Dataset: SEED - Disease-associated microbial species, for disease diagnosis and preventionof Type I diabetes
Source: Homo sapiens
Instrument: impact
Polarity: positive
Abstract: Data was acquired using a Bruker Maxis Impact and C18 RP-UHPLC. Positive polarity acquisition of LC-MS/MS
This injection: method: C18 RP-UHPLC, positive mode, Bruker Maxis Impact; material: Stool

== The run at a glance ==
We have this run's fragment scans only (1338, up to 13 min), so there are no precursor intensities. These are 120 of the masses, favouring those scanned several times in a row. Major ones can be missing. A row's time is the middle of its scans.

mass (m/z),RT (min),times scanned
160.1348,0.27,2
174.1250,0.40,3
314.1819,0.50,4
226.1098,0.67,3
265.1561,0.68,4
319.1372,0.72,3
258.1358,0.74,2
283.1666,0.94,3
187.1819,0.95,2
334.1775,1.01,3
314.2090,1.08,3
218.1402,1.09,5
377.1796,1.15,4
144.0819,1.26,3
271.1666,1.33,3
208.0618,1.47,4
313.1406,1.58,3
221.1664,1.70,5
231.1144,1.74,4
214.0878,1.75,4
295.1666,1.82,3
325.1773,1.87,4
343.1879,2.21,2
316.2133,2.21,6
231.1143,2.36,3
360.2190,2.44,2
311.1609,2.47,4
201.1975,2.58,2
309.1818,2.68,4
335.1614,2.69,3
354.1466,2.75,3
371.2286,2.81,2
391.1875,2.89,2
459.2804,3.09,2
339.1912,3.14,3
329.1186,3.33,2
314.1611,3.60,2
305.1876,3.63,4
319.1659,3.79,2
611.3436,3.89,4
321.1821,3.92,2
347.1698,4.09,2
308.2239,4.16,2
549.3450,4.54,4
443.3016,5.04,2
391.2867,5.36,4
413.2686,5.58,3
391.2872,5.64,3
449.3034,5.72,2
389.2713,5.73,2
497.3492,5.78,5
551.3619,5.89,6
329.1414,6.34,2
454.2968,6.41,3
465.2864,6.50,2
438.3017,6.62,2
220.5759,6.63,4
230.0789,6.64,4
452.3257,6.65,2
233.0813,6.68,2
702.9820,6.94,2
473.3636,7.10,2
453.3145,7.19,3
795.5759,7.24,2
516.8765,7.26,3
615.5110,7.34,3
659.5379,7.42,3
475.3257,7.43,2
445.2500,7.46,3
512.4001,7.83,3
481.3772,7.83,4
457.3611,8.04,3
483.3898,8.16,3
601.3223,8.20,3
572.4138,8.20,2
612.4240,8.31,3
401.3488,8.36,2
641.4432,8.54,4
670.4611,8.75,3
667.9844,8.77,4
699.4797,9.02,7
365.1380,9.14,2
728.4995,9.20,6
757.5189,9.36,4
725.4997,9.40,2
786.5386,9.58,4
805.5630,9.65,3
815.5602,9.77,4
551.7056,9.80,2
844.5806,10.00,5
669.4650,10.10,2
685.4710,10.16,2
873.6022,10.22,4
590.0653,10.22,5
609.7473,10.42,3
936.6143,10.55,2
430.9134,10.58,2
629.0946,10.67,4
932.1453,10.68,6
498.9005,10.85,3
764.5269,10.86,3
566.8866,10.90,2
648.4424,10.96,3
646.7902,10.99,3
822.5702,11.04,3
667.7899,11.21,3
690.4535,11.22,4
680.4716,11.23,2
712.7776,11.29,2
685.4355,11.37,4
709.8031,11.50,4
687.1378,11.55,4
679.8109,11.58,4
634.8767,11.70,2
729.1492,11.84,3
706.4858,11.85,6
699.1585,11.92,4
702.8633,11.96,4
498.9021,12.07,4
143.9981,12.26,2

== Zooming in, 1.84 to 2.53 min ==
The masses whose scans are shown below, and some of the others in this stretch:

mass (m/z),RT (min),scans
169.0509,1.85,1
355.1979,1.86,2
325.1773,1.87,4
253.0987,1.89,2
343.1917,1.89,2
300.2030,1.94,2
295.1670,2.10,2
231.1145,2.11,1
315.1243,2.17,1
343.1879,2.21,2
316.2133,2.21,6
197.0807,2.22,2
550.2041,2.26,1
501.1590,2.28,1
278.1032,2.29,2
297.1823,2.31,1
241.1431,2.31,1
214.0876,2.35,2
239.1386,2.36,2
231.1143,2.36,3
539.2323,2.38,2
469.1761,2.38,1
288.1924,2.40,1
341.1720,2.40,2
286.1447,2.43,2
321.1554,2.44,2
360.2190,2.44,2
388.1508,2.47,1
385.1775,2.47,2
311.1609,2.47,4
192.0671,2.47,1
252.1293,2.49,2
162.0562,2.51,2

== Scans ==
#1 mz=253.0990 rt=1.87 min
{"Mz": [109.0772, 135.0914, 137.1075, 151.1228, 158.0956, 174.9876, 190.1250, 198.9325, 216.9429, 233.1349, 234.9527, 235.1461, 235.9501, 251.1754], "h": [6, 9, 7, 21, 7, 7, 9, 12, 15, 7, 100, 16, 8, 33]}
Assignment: Ion formula probably C15H13N2O2+. The call may need more than this one scan. Much of the strong signal is not assigned to this ion.

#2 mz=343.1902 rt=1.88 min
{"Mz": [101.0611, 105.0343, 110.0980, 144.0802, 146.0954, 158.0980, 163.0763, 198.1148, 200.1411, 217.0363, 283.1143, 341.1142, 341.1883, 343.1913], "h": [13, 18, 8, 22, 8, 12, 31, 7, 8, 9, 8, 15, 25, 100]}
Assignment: Fragments with one fitting formula: 158.0980 C11H12N+, 110.0980 C7H12N+, 101.0611 C5H9O2+.

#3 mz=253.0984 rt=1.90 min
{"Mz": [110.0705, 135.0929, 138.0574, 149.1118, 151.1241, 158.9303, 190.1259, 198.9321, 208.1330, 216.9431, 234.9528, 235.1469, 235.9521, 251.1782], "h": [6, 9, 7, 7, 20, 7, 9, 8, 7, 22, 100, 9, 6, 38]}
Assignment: Ion formula probably C13H14N2NaO2+. This ion alone may not settle the call. Much of the strong signal is not assigned to this ion.

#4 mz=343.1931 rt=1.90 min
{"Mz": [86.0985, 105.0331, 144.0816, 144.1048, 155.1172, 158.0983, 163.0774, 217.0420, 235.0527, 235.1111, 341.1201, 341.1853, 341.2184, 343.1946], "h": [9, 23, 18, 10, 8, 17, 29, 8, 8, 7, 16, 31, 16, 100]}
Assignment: Fragments with one fitting formula: 158.0983 C11H12N+, 144.0816 C10H10N+.

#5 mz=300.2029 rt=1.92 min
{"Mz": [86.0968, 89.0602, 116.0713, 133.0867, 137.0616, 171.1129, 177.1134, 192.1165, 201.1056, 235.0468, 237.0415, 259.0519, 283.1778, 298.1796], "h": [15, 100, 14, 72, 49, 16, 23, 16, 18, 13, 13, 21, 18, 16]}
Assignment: [M+NH4]+ of C12H26O7; best candidate, uncertain: Hexaethylene glycol, OCCOCCOCCOCCOCCOCCO. This scan alone may not settle the call.
Structure candidates for C12H26O7 [M+NH4]+, most likely first:
Hexaethylene glycol, OCCOCCOCCOCCOCCOCCO 0.64
something else 0.36
Annotated peaks:
89.0602 = C4H9O2+
133.0867 = C6H13O3+
137.0616 = C8H9O2+
283.1778 = C12H27O7+

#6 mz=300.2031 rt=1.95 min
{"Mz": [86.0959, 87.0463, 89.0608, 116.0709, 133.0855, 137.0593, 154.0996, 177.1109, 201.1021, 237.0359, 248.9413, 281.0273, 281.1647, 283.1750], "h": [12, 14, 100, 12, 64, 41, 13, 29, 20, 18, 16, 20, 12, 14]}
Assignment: Ion formula probably C12H30NO7+. This scan alone may not settle the call.

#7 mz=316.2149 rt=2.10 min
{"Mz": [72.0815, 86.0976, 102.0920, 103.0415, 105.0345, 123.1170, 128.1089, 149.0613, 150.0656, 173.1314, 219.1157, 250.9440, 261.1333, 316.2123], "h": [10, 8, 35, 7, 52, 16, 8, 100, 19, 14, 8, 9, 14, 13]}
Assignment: Ion formula probably C16H30NO5+. This scan alone may not settle the call.
Annotated peaks:
72.0815 = C4H10N+
86.0976 = C5H12N+
102.0920 = C5H12NO+
105.0345 = C7H5O+
123.1170 = C9H15+
128.1089 = C7H14NO+
149.0613 = C9H9O2+
316.2123 = C16H30NO5+ (precursor)

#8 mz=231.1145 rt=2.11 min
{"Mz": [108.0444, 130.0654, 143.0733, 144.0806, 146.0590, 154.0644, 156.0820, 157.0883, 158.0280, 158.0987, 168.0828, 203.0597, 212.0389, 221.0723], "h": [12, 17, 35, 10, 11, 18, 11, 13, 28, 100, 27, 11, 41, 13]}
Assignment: [M+H]+ of C13H14N2O2, probably Tetrahydroharman-3-carboxylic acid, CC1NC(C(=O)O)Cc2c1[nH]c1ccccc21. Likely class: Harmala alkaloids. This scan alone may not settle the call.
Structure candidates for C13H14N2O2 [M+H]+, most likely first:
Tetrahydroharman-3-carboxylic acid, CC1NC(C(=O)O)Cc2c1[nH]c1ccccc21 0.80
something else 0.20
Annotated peaks:
108.0444 = C6H6NO+
130.0654 = C9H8N+ indolylmethyl (quinolinium)
143.0733 = C10H9N+•
156.0820 = C11H10N+
158.0987 = C11H12N+
168.0828 = C12H10N+

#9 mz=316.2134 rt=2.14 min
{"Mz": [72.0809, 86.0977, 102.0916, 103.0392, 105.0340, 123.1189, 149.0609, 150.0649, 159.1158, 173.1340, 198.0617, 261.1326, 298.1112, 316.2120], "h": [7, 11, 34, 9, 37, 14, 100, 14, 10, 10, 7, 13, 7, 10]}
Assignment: Ion formula probably C16H30NO5+. This scan alone may not settle the call.
Annotated peaks:
72.0809 = C4H10N+
86.0977 = C5H12N+
102.0916 = C5H12NO+
103.0392 = C4H7O3+
105.0340 = C7H5O+
123.1189 = C9H15+
149.0609 = C9H9O2+
173.1340 = C13H17+
316.2120 = C16H30NO5+ (precursor)

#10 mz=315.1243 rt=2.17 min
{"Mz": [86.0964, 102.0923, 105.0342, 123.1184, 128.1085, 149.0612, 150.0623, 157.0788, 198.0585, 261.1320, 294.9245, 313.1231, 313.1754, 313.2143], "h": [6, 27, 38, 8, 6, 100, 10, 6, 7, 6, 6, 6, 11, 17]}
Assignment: [M+H]+ of C18H18O5, probably Diethylene glycol dibenzoate, O=C(OCCOCCOC(=O)c1ccccc1)c1ccccc1.
Structure candidates for C18H18O5 [M+H]+, most likely first:
Diethylene glycol dibenzoate, O=C(OCCOCCOC(=O)c1ccccc1)c1ccccc1 0.79
something else 0.21
Annotated peaks:
105.0342 = C7H5O+ benzoyl
149.0612 = C9H9O2+ (piece *CCOC(=O)c1ccccc1)

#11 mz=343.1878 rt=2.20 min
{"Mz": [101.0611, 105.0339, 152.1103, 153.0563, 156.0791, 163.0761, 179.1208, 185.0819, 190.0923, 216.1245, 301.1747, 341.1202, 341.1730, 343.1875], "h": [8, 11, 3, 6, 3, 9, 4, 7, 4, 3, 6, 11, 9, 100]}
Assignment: Ion formula probably C16H27N2O6+. This scan alone may not settle the call.
Annotated peaks:
101.0611 = C5H9O2+
105.0339 = C7H5O+
153.0563 = C8H9O3+
163.0761 = C10H11O2+
185.0819 = C9H13O4+
216.1245 = C10H18NO4+
343.1875 = C16H27N2O6+ (precursor)

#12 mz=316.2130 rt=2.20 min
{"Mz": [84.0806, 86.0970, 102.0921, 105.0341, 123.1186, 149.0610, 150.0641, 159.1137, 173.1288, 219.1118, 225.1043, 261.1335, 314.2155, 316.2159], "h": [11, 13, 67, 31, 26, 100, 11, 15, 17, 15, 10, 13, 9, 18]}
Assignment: Ion formula probably C16H30NO5+. This scan alone may not settle the call.
Annotated peaks:
84.0806 = C5H10N+
86.0970 = C5H12N+
102.0921 = C5H12NO+
105.0341 = C7H5O+
123.1186 = C9H15+
149.0610 = C9H9O2+
316.2159 = C16H30NO5+ (precursor)

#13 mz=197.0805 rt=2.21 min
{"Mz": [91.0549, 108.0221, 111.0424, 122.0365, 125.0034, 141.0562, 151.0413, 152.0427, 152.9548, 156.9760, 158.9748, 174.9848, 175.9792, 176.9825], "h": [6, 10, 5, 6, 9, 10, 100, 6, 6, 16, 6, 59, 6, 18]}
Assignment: Ion formula probably C10H13O4+.
Structure candidates for C10H12O4 [M+H]+, most likely first:
Ethyl vanillate, CCOC(=O)c1ccc(O)c(OC)c1 0.29
something else 0.71
Annotated peaks:
91.0549 = C7H7+
108.0221 = C6H4O2+•
141.0562 = C7H9O3+
151.0413 = C8H7O3+

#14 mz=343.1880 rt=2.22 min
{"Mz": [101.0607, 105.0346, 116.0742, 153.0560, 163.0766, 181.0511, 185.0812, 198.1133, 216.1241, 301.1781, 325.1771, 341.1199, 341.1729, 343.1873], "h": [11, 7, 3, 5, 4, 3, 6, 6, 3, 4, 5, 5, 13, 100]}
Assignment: Ion formula probably C16H27N2O6+.
Annotated peaks:
101.0607 = C5H9O2+
105.0346 = C7H5O+
153.0560 = C8H9O3+
163.0766 = C10H11O2+
181.0511 = C9H9O4+
185.0812 = C9H13O4+
198.1133 = C10H16NO3+
216.1241 = C10H18NO4+
301.1781 = C14H25N2O5+
325.1771 = C16H25N2O5+
343.1873 = C16H27N2O6+ (precursor)

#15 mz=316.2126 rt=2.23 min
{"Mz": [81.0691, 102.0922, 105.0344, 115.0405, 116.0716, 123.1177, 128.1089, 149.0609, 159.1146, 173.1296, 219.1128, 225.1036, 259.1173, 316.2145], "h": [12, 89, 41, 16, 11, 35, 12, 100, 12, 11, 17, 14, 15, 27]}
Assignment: Ion formula probably C16H30NO5+. This scan alone may not settle the call.
Annotated peaks:
102.0922 = C5H12NO+
105.0344 = C7H5O+
115.0405 = C5H7O3+
116.0716 = C5H10NO2+
123.1177 = C9H15+
128.1089 = C7H14NO+
149.0609 = C9H9O2+
316.2145 = C16H30NO5+ (precursor)

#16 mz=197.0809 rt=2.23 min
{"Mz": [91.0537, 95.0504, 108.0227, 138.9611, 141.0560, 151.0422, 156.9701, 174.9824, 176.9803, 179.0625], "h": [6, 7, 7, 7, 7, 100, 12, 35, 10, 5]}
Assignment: Ion formula probably C10H13O4+. Much of the strong signal is not assigned to this ion.

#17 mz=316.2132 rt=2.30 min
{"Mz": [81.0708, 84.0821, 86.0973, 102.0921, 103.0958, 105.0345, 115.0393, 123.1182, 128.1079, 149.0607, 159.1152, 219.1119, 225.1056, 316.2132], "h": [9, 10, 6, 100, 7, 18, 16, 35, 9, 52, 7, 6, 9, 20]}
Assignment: C16H30NO5+; most likely C16H29NO5 as [M+H]+. No structure assigned.
Structure candidates for C16H29NO5 [M+H]+, most likely first:
COC(=O)CCC(=O)OCCN1C(C)(C)CC(O)CC1(C)C 0.21
COC(=O)CCC(=O)OC1CC(C)(C)N(CCO)C(C)(C)C1 (in silico) 0.06
something else 0.73
Annotated peaks:
81.0708 = C6H9+
84.0821 = C5H10N+
86.0973 = C5H12N+
102.0921 = C5H12NO+
105.0345 = C7H5O+
115.0393 = C5H7O3+
123.1182 = C9H15+
128.1079 = C7H14NO+
149.0607 = C9H9O2+
316.2132 = C16H30NO5+ (precursor)

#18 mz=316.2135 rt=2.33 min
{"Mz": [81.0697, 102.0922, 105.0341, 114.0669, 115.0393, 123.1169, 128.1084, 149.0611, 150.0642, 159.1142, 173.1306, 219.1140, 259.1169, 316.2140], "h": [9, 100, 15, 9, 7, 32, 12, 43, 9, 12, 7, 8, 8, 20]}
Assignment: C16H30NO5+; most likely C16H29NO5 as [M+H]+. No structure assigned. Likely class: Fatty Acyls.
Structure candidates for C16H29NO5 [M+H]+, most likely first:
COC(=O)CCC(=O)OCCN1C(C)(C)CC(O)CC1(C)C 0.21
COC(=O)CCC(=O)OC1CC(C)(C)N(CCO)C(C)(C)C1 (in silico) 0.06
something else 0.73
Annotated peaks:
81.0697 = C6H9+
102.0922 = C5H12NO+
105.0341 = C7H5O+
115.0393 = C5H7O3+
123.1169 = C9H15+
128.1084 = C7H14NO+
149.0611 = C9H9O2+
316.2140 = C16H30NO5+ (precursor)

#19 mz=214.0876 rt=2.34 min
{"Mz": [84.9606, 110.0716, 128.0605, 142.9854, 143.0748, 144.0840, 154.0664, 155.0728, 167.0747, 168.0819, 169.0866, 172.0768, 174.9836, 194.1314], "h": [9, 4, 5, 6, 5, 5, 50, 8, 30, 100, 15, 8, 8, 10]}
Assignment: C13H12NO2+; most likely C13H11NO2 as [M+H]+. No structure assigned.
Annotated peaks:
154.0664 = C11H8N+
167.0747 = C12H9N+•
168.0819 = C12H10N+
172.0768 = C11H10NO+

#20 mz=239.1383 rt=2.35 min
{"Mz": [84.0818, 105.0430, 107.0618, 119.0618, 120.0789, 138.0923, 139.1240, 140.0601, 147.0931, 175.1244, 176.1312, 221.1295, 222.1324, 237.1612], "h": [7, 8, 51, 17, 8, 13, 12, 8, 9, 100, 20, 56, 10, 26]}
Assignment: Fragments with one fitting formula: 139.1240 C8H15N2+, 84.0818 C5H10N+.

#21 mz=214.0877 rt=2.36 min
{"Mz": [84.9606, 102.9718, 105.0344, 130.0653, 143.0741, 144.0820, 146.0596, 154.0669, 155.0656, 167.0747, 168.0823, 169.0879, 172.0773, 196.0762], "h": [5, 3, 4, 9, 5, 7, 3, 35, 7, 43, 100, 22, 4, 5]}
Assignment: Ion formula C13H12NO2+; adduct and structure open.
Annotated peaks:
130.0653 = C9H8N+
144.0820 = C10H10N+
154.0669 = C11H8N+
167.0747 = C12H9N+•
168.0823 = C12H10N+
196.0762 = C13H10NO+

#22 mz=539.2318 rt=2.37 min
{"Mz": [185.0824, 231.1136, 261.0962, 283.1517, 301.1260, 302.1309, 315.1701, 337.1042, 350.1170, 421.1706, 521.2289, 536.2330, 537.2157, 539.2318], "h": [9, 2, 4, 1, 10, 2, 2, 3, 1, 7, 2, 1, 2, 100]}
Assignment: Unassigned.

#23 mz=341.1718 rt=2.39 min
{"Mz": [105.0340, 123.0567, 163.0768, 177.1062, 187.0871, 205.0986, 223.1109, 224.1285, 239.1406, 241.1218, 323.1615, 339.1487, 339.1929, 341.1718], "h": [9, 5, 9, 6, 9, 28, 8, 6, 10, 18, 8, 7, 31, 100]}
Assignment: Ion formula probably C16H25N2O6+. The call may need more than this one scan.
Annotated peaks:
105.0340 = C7H5O+
123.0567 = C6H7N2O+
163.0768 = C10H11O2+
187.0871 = C11H11N2O+
205.0986 = C11H13N2O2+
223.1109 = C11H15N2O3+
224.1285 = C12H18NO3+
239.1406 = C12H19N2O3+
241.1218 = C11H17N2O4+
323.1615 = C16H23N2O5+
341.1718 = C16H25N2O6+ (precursor)

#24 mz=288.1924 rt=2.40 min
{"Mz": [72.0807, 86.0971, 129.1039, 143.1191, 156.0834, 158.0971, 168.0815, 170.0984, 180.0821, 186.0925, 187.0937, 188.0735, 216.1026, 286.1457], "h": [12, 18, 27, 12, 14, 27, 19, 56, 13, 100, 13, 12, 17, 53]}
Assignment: Ion formula probably C13H26N3O4+. This scan alone may not settle the call. Much of the strong signal is not assigned to this ion.

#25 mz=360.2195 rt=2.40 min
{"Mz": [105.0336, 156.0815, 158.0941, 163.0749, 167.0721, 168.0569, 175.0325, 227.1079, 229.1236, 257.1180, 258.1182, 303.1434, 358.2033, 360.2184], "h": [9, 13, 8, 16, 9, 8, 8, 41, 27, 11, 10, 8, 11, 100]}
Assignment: Ion formula probably C21H30NO4+.
Annotated peaks:
105.0336 = C7H5O+
156.0815 = C11H10N+
167.0721 = C9H11O3+
227.1079 = C15H15O2+
229.1236 = C15H17O2+
257.1180 = C16H17O3+
360.2184 = C21H30NO4+ (precursor)

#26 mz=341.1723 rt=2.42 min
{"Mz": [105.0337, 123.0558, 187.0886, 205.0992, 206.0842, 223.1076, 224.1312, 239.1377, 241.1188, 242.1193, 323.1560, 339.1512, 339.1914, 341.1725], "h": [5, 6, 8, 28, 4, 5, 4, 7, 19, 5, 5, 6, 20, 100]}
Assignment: Unknown.

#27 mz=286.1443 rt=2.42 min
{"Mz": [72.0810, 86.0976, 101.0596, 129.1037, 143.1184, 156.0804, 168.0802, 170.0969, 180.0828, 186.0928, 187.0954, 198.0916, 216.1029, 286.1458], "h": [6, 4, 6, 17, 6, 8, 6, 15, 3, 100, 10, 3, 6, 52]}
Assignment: Tentative formulas, best first: C17H20NO3+, score 0.44. Fragments with one fitting formula: 72.0810 C4H10N+.

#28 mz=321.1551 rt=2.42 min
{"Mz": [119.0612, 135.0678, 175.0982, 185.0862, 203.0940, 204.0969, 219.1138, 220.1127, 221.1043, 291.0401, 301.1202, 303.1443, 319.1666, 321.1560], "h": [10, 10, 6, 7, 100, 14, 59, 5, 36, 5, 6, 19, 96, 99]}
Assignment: Precursor loses H2O to 303.1443. Fragments with one fitting formula: 119.0612 C7H7N2+.

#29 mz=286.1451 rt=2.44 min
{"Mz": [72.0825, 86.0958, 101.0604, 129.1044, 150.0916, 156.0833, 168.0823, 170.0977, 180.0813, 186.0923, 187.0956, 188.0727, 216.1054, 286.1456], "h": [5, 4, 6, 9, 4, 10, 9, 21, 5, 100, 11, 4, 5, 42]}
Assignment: Tentative formulas, best first: C17H20NO3+, score 0.73. If right, neutral C17H19NO3, [M+H]+. Under C17H20NO3+: peaks explained: 186.0923 C12H12NO+, 180.0813 C13H10N+, 170.0977 C12H12N+, 168.0823 C12H10N+, 101.0604 C5H9O2+, 72.0825 C4H10N+.

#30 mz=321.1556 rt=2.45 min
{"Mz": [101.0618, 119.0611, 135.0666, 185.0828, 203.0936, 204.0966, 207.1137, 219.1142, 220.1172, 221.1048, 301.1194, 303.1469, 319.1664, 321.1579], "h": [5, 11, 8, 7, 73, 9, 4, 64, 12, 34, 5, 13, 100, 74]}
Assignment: Precursor loses H2O to 303.1469. Fragments with one fitting formula: 119.0611 C7H7N2+.

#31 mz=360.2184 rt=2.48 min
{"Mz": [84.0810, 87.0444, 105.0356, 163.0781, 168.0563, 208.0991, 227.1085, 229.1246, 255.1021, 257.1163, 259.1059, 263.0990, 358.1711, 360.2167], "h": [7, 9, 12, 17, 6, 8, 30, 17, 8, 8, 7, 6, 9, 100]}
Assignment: Fragments with one fitting formula: 87.0444 C4H7O2+, 84.0810 C5H10N+. Possible markers: 84.0810 (lysine or pipecolate immonium).

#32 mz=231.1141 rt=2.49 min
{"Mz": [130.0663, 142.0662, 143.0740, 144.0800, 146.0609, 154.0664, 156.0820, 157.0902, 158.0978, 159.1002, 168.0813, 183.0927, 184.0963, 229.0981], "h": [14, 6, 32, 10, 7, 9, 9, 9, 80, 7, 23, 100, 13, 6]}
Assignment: [M+H]+ of C13H14N2O2, probably Tetrahydroharman-3-carboxylic acid, CC1NC(C(=O)O)Cc2c1[nH]c1ccccc21.
Structure candidates for C13H14N2O2 [M+H]+, most likely first:
Tetrahydroharman-3-carboxylic acid, CC1NC(C(=O)O)Cc2c1[nH]c1ccccc21 0.75
CC1NCC(C(=O)O)c2c1[nH]c1ccccc21 0.07
something else 0.18
Annotated peaks:
130.0663 = C9H8N+ indolylmethyl (quinolinium)
142.0662 = C10H8N+
143.0740 = C10H9N+•
146.0609 = C9H8NO+
154.0664 = C11H8N+
156.0820 = C11H10N+
158.0978 = C11H12N+
168.0813 = C12H10N+
183.0927 = C12H11N2+

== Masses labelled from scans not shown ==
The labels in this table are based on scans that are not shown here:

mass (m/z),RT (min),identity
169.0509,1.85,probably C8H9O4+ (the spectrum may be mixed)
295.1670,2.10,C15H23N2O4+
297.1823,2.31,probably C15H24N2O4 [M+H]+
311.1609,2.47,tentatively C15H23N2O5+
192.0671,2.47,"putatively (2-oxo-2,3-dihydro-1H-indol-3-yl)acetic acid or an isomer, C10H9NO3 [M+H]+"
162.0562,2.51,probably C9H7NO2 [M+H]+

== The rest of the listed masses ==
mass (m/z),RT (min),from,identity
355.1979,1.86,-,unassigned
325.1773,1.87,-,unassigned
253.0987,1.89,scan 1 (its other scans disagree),tentatively C15H13N2O2+ (the spectrum may be mixed)
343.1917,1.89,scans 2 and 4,unassigned
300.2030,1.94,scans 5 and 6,"tentatively Hexaethylene glycol, C12H26O7 [M+NH4]+, usually a lab contaminant"
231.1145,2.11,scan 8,"likely Tetrahydroharman-3-carboxylic acid, C13H14N2O2 [M+H]+"
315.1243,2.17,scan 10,"likely Diethylene glycol dibenzoate, C18H18O5 [M+H]+, usually a lab contaminant"
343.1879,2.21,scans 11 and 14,tentatively C16H27N2O6+
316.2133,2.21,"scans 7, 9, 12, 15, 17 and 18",probably C16H29NO5 [M+H]+
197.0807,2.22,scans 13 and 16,tentatively C10H13O4+
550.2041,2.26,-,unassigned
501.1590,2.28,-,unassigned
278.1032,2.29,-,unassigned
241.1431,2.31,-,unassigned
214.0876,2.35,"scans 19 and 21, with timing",probably [M+H-NH3]+ of the molecule that gives 231.1143 (likely Tetrahydroharman-3-carboxylic acid)
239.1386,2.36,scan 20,unassigned
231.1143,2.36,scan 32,"likely Tetrahydroharman-3-carboxylic acid, C13H14N2O2 [M+H]+"
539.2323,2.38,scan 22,unassigned
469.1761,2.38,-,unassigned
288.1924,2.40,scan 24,tentatively C13H26N3O4+ (the spectrum may be mixed)
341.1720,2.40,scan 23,tentatively C16H25N2O6+
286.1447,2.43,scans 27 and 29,unassigned
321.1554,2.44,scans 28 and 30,unassigned
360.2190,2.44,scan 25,tentatively C21H30NO4+
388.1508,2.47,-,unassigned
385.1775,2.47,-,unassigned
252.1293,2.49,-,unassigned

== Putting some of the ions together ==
- At 2.36 min, 2 masses probably come from one molecule, likely Tetrahydroharman-3-carboxylic acid (C13H14N2O2): 231.1143 [M+H]+ and 214.0876 [M+H-NH3]+.